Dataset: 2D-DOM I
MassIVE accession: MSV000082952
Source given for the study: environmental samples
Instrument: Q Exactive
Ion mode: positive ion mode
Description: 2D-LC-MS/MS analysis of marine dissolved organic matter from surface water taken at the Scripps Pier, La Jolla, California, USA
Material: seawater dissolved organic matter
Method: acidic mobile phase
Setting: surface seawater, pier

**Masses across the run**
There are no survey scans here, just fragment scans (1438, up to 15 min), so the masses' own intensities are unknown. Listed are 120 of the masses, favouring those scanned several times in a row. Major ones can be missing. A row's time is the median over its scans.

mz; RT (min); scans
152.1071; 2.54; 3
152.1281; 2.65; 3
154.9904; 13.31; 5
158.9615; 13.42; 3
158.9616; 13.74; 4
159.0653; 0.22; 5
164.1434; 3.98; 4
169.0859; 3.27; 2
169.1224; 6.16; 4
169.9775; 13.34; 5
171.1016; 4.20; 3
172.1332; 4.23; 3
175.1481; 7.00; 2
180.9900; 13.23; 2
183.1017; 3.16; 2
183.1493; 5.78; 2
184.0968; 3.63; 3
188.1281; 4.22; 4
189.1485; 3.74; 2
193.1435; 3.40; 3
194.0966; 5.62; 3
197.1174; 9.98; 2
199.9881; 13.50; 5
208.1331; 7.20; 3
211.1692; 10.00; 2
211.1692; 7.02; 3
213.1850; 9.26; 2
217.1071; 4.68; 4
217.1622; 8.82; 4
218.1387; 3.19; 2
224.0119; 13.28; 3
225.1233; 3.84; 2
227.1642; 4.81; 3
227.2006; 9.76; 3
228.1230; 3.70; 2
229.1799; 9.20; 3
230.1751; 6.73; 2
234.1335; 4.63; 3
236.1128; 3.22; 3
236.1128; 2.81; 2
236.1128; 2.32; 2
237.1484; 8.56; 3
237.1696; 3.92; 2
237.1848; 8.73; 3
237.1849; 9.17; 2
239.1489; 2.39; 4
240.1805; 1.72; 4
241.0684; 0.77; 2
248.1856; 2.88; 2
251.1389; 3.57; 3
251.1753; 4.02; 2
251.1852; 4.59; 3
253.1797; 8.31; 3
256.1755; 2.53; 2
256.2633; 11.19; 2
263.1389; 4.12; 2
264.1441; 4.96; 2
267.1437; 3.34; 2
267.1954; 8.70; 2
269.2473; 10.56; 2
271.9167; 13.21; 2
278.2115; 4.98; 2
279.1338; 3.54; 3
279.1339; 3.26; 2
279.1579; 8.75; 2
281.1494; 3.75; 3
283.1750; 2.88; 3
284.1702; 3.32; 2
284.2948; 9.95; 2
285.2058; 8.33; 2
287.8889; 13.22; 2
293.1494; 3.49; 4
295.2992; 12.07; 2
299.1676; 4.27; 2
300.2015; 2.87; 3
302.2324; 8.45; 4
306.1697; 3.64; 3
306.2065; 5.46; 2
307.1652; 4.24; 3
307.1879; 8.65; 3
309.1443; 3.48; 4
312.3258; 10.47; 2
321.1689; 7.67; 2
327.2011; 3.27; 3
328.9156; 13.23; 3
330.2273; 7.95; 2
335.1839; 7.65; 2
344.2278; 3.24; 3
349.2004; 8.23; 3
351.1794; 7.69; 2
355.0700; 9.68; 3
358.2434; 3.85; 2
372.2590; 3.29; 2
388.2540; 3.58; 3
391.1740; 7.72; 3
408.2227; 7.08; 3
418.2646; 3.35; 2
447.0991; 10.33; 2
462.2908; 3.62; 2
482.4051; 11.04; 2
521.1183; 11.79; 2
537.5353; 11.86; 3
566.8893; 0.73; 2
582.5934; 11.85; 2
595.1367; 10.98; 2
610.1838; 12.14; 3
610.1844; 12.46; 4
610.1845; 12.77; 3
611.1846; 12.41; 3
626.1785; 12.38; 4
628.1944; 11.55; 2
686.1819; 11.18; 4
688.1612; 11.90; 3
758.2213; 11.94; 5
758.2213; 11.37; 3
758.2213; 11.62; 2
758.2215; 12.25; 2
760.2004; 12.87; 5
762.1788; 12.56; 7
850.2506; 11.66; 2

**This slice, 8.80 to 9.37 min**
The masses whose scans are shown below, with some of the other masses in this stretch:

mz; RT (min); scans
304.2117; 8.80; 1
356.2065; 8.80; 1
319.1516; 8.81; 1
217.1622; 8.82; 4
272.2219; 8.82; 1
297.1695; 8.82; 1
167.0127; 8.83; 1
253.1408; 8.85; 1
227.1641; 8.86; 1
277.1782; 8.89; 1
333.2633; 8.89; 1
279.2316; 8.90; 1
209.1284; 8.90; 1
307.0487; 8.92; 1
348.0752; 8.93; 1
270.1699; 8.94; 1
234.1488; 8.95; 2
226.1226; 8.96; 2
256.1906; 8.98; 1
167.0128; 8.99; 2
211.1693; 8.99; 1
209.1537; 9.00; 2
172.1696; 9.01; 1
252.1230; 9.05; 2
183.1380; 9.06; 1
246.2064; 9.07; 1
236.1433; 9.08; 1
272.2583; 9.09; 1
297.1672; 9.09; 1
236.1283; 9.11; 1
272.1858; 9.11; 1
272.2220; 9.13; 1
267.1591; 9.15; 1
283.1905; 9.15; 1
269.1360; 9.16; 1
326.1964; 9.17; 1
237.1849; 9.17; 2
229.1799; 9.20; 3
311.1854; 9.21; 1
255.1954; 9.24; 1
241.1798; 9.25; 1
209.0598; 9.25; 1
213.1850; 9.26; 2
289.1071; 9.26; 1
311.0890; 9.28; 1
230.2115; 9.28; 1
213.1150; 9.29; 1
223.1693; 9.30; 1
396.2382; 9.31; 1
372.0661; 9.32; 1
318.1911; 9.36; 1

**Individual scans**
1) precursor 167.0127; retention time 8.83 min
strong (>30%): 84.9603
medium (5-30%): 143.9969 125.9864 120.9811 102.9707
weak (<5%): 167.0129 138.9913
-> Likely inorganic or metal-containing ion.

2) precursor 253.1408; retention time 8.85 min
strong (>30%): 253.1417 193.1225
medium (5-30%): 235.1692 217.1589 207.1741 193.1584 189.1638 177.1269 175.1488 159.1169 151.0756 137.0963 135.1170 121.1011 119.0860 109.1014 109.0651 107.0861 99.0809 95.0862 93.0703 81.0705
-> C12H22NaO4+; most likely C12H22O4 as [M+Na]+. No structure assigned. Likely class: Fatty Acyls. Another ion of the same compound would help confirm this.
Peaks: 81.0705 C6H9+; 93.0703 C7H9+; 95.0862 C7H11+; 99.0809 C6H11O+; 107.0861 C8H11+; 109.0651 C7H9O+; 109.1014 C8H13+; 119.0860 C9H11+; 121.1011 C9H13+; 135.1170 C10H15+; 137.0963 C9H13O+; 151.0756 C9H11O2+; 159.1169 C12H15+; 177.1269 C12H17O+; 193.1225 C12H17O2+; 253.1417 C12H22NaO4+ (precursor)

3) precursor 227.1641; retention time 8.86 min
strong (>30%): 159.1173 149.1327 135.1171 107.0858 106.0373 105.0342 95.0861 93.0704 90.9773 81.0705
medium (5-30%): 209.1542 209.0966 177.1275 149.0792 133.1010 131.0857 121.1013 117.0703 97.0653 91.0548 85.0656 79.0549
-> C13H23O3+; most likely C13H22O3 as [M+H]+. No structure assigned.
Peaks: 79.0549 C6H7+; 81.0705 C6H9+; 85.0656 C5H9O+; 91.0548 C7H7+; 93.0704 C7H9+; 95.0861 C7H11+; 97.0653 C6H9O+; 105.0342 C7H5O+; 107.0858 C8H11+; 117.0703 C9H9+; 121.1013 C9H13+; 131.0857 C10H11+; 133.1010 C10H13+; 135.1171 C10H15+; 149.1327 C11H17+; 159.1173 C12H15+; 177.1275 C12H17O+; 209.1542 C13H21O2+

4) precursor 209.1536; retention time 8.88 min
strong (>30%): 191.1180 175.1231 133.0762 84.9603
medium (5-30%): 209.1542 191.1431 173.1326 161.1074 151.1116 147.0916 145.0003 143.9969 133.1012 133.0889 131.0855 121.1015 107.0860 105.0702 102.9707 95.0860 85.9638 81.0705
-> C13H21O2+; most likely C13H20O2 as [M+H]+. No structure assigned. Some main peaks are unassigned, so the spectrum may be mixed.

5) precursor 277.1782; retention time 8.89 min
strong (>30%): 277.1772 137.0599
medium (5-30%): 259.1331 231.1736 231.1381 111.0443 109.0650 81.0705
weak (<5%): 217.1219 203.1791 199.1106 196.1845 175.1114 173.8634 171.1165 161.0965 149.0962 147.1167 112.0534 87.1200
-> Neutral losses: CH2O2 to 231.1736, C2H6O to 231.1381. Low-mass fragments fit 149.0962 C10H13O+, 147.1167 C11H15+, 111.0443 C6H7O2+, 109.0650 C7H9O+, 81.0705 C6H9+.

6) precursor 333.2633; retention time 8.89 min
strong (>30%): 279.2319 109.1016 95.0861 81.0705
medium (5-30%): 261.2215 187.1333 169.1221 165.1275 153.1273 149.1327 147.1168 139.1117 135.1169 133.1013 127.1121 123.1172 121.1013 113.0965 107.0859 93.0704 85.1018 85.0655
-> C18H37O5+; most likely C18H36O5 as [M+H]+. No structure assigned. Likely class: Fatty Acyls.
Ranked candidates for C18H36O5 [M+H]+: 9,11,12-trihydroxyoctadecanoic acid, CCCCCCC(O)C(O)CC(O)CCCCCCCC(=O)O: 0.09; 10,11,12-trihydroxyoctadecanoic acid, CCCCCCC(O)C(O)C(O)CCCCCCCCC(=O)O: 0.06; 9,10,12-trihydroxyoctadecanoic acid, CCCCCCC(O)CC(O)C(O)CCCCCCCC(=O)O: 0.05; none of these: 0.80
Peaks: 81.0705 C6H9+; 85.0655 C5H9O+; 85.1018 C6H13+; 93.0704 C7H9+; 95.0861 C7H11+; 107.0859 C8H11+; 109.1016 C8H13+; 113.0965 C7H13O+; 121.1013 C9H13+; 123.1172 C9H15+; 127.1121 C8H15O+; 133.1013 C10H13+; 135.1169 C10H15+; 139.1117 C9H15O+; 147.1168 C11H15+; 149.1327 C11H17+; 153.1273 C10H17O+; 165.1275 C11H17O+; 169.1221 C10H17O2+; 187.1333 C10H19O3+; 261.2215 C18H29O+; 279.2319 C18H31O2+

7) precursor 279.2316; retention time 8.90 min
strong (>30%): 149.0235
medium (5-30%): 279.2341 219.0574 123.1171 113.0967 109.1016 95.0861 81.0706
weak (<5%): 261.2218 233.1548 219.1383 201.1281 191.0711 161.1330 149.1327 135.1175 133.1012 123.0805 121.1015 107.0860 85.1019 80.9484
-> The ion is C18H31O2+. Some main peaks are unassigned, so the spectrum may be mixed.

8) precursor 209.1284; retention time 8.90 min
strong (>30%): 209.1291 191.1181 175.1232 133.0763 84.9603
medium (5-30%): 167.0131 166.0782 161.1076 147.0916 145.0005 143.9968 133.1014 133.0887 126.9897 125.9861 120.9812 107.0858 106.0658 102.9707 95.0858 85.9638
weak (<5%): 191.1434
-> The ion is C11H17N2O2+.

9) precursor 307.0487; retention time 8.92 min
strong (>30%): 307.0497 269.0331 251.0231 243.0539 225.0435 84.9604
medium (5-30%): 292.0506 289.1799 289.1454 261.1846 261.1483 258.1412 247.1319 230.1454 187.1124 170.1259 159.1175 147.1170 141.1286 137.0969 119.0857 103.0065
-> Likely metal adduct ion. A better scan would help confirm this.

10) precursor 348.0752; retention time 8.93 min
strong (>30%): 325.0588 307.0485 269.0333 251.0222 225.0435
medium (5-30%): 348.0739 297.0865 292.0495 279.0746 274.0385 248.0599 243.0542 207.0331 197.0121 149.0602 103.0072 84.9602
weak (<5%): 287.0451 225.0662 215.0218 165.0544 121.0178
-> Likely metal adduct ion.

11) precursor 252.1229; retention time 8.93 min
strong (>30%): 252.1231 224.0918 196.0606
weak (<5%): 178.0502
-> Likely CCOC(=O)c1cc(C(=O)OCC)c(C)nc1C (C13H17NO4, [M+H]+). Likely class: Pyridines and derivatives.
Ranked candidates for C13H17NO4 [M+H]+: CCOC(=O)c1cc(C(=O)OCC)c(C)nc1C: 0.73; diethyl 2-ethylpyridine-3,5-dicarboxylate, CCOC(=O)c1cnc(CC)c(C(=O)OCC)c1: 0.08; none of these: 0.19
Peaks: 196.0606 C9H10NO4+; 224.0918 C11H14NO4+; 252.1231 C13H18NO4+ (precursor)

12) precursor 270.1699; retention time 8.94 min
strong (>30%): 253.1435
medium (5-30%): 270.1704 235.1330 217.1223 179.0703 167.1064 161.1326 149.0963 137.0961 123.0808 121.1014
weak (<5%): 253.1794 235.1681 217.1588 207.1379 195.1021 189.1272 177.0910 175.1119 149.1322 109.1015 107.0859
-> C14H24NO4+; most likely C14H20O4 as [M+NH4]+. No structure assigned.
Ranked candidates for C14H20O4 [M+NH4]+: CC1CCC2CC(=O)OC3OC4(C)CCC1C23O4: 0.13; Talaperoxide d, CC1(C)CCC(=O)C2(C)OOC3CC12CCC3=O: 0.03; none of these: 0.84
Peaks: 121.1014 C9H13+; 123.0808 C8H11O+; 137.0961 C9H13O+; 149.0963 C10H13O+; 149.1322 C11H17+; 161.1326 C12H17+; 167.1064 C10H15O2+; 217.1223 C14H17O2+; 235.1330 C14H19O3+; 253.1435 C14H21O4+; 270.1704 C14H24NO4+ (precursor)

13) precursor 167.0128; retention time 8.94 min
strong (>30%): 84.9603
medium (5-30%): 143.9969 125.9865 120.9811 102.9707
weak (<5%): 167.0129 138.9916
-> Likely inorganic or metal-containing ion.

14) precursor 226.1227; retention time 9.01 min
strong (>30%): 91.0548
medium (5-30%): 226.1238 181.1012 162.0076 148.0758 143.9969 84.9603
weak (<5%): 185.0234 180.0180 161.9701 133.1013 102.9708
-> Best ion formula, uncertain: C15H16NO+.
Peaks: 91.0548 C7H7+; 148.0758 C9H10NO+; 181.1012 C14H13+; 226.1238 C15H16NO+ (precursor)

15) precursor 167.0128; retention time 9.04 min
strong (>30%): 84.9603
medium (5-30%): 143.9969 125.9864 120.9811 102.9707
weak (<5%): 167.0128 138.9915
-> Likely inorganic or metal-containing ion.

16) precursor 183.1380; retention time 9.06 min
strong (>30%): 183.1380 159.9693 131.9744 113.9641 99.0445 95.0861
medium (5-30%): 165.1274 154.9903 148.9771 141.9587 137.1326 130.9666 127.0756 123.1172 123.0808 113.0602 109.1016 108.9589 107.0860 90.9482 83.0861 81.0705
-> C11H19O2+; most likely C11H18O2 as [M+H]+. No structure assigned. Some main peaks are unassigned, so the spectrum may be mixed.

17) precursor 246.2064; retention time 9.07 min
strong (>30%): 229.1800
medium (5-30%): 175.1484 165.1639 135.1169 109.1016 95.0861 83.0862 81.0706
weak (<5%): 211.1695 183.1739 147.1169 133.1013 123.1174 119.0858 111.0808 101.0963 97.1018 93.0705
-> The ion is C13H28NO3+.
Peaks: 81.0706 C6H9+; 83.0862 C6H11+; 95.0861 C7H11+; 97.1018 C7H13+; 109.1016 C8H13+; 123.1174 C9H15+; 135.1169 C10H15+; 165.1639 C12H21+; 175.1484 C13H19+; 183.1739 C12H23O+; 229.1800 C13H25O3+

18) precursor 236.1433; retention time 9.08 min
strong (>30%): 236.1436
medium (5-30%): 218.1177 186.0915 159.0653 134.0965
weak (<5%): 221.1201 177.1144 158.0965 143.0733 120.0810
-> Neutral losses: C6H6 to 158.0965. Low-mass fragments fit 158.0965 C11H12N+.

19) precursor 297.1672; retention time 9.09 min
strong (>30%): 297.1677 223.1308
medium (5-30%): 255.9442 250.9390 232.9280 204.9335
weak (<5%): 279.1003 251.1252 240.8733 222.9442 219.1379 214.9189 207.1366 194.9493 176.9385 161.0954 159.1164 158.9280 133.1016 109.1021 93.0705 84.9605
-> The ion is C14H26NaO5+. Another ion of the same compound would help confirm this.

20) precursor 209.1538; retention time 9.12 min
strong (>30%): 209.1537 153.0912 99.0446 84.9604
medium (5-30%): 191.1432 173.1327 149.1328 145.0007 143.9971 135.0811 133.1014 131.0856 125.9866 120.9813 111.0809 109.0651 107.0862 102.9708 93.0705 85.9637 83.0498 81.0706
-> C13H21O2+; most likely C13H20O2 as [M+H]+. No structure assigned.

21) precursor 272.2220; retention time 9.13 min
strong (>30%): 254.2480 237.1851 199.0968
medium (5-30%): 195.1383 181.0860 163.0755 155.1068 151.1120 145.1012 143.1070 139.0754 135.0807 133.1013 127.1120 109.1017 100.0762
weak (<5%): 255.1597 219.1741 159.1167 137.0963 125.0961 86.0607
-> Best ion formula, uncertain: C15H30NO3+. Some main peaks are unassigned, so the spectrum may be mixed.

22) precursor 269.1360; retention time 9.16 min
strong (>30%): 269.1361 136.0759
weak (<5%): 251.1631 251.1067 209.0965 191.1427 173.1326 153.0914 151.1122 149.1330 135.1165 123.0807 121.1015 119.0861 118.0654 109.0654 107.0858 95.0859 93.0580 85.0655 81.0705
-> Best ion formula, uncertain: C12H22NaO5+. Another ion of the same compound would help confirm this.

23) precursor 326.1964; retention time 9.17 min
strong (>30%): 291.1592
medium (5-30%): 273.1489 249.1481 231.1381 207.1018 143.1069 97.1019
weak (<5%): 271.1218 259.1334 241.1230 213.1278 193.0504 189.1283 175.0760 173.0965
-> C17H28NO5+; most likely C17H24O5 as [M+NH4]+. No structure assigned.
Peaks: 97.1019 C7H13+; 143.1069 C8H15O2+; 175.0760 C11H11O2+; 189.1283 C13H17O+; 207.1018 C12H15O3+; 231.1381 C15H19O2+; 249.1481 C15H21O3+; 273.1489 C17H21O3+; 291.1592 C17H23O4+

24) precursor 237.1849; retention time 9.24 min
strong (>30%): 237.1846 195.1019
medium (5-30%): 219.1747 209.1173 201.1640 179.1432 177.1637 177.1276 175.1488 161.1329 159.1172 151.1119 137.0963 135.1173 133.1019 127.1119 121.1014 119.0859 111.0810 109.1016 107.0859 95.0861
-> The ion is C15H25O2+.
Peaks: 95.0861 C7H11+; 107.0859 C8H11+; 109.1016 C8H13+; 111.0810 C7H11O+; 119.0859 C9H11+; 121.1014 C9H13+; 127.1119 C8H15O+; 133.1019 C10H13+; 135.1173 C10H15+; 137.0963 C9H13O+; 151.1119 C10H15O+; 159.1172 C12H15+; 161.1329 C12H17+; 175.1488 C13H19+; 177.1276 C12H17O+; 177.1637 C13H21+; 179.1432 C12H19O+; 201.1640 C15H21+; 219.1747 C15H23O+; 237.1846 C15H25O2+ (precursor)

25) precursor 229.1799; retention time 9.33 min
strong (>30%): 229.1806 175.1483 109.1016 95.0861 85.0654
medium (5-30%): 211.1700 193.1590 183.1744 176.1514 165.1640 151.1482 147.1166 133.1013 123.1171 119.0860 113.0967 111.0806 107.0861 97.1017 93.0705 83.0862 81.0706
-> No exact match. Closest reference: Brassylic acid, O=C(O)CCCCCCCCCCCC(=O)O ([M+H-H2O]+ 227.1642), shifted by +2.0157 (+H2). That gives C13H25O3+. Treat the relationship as a lead only.
Peaks: 81.0706 C6H9+; 83.0862 C6H11+; 85.0654 C5H9O+; 93.0705 C7H9+; 95.0861 C7H11+; 97.1017 C7H13+; 107.0861 C8H11+; 109.1016 C8H13+; 111.0806 C7H11O+; 113.0967 C7H13O+; 119.0860 C9H11+; 123.1171 C9H15+; 133.1013 C10H13+; 147.1166 C11H15+; 151.1482 C11H19+; 165.1640 C12H21+; 175.1483 C13H19+; 183.1744 C12H23O+; 193.1590 C13H21O+; 211.1700 C13H23O2+; 229.1806 C13H25O3+ (precursor)

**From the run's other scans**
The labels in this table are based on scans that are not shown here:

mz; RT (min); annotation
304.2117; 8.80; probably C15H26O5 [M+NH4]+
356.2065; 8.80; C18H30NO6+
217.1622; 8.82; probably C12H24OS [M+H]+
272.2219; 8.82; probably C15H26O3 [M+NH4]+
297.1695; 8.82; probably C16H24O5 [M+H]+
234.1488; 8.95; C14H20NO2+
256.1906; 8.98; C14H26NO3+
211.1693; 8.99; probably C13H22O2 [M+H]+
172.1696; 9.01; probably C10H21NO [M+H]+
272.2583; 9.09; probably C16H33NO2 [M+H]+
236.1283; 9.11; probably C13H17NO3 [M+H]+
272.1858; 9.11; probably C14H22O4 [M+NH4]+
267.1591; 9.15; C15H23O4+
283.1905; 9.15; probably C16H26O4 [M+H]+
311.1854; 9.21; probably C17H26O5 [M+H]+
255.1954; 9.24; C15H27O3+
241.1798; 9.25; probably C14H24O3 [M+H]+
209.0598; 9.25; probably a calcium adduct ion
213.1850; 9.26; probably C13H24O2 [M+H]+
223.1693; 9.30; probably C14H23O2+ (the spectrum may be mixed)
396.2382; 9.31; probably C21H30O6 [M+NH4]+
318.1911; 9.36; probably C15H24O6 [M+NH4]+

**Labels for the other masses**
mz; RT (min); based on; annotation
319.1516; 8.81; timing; probably [M+Na]+ of the molecule that gives 297.1695 (C16H24O5)
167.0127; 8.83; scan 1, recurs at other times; probably an inorganic or metal-containing ion (perhaps background, or a peak's tail)
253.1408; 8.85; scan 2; probably C12H22O4 [M+Na]+
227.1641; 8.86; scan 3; probably C13H22O3 [M+H]+
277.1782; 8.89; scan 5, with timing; probably [M+Na]+ of the molecule that gives 272.2219 (C15H26O3)
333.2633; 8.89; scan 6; probably C18H36O5 [M+H]+
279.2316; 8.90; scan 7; probably C18H31O2+ (the spectrum may be mixed)
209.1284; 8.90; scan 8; probably C11H17N2O2+
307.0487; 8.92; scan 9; probably a metal adduct ion
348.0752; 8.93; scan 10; probably a metal adduct ion
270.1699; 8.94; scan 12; probably C14H20O4 [M+NH4]+
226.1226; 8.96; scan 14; tentatively C15H16NO+
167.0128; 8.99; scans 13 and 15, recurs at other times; probably an inorganic or metal-containing ion (perhaps background, or a peak's tail)
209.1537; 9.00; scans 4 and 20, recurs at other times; probably C13H20O2 [M+H]+ (the spectrum may be mixed) (perhaps background, or a peak's tail)
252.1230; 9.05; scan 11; likely CCOC(=O)c1cc(C(=O)OCC)c(C)nc1C, C13H17NO4 [M+H]+
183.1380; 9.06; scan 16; probably C11H18O2 [M+H]+ (the spectrum may be mixed)
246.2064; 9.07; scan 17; C13H28NO3+
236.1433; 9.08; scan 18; not assigned
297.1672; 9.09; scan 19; probably C14H26NaO5+
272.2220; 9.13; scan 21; tentatively C15H30NO3+ (the spectrum may be mixed)
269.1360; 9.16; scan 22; tentatively C12H22NaO5+
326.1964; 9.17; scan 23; probably C17H24O5 [M+NH4]+
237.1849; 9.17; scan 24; C15H25O2+
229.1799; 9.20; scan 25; C13H25O3+
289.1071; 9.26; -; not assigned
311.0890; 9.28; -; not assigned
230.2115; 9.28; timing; probably [M+NH4]+ of the molecule that gives 213.1850 (C13H24O2)
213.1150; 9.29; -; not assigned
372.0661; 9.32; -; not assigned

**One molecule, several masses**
- At 8.82 min, 2 masses probably come from one molecule, C15H26O3: 272.2219 [M+NH4]+ and 277.1782 [M+Na]+.
- At 8.82 min, 2 masses probably come from one molecule, C16H24O5: 297.1695 [M+H]+ and 319.1516 [M+Na]+.
- At 9.26 min, 2 masses probably come from one molecule, C13H24O2: 213.1850 [M+H]+ and 230.2115 [M+NH4]+.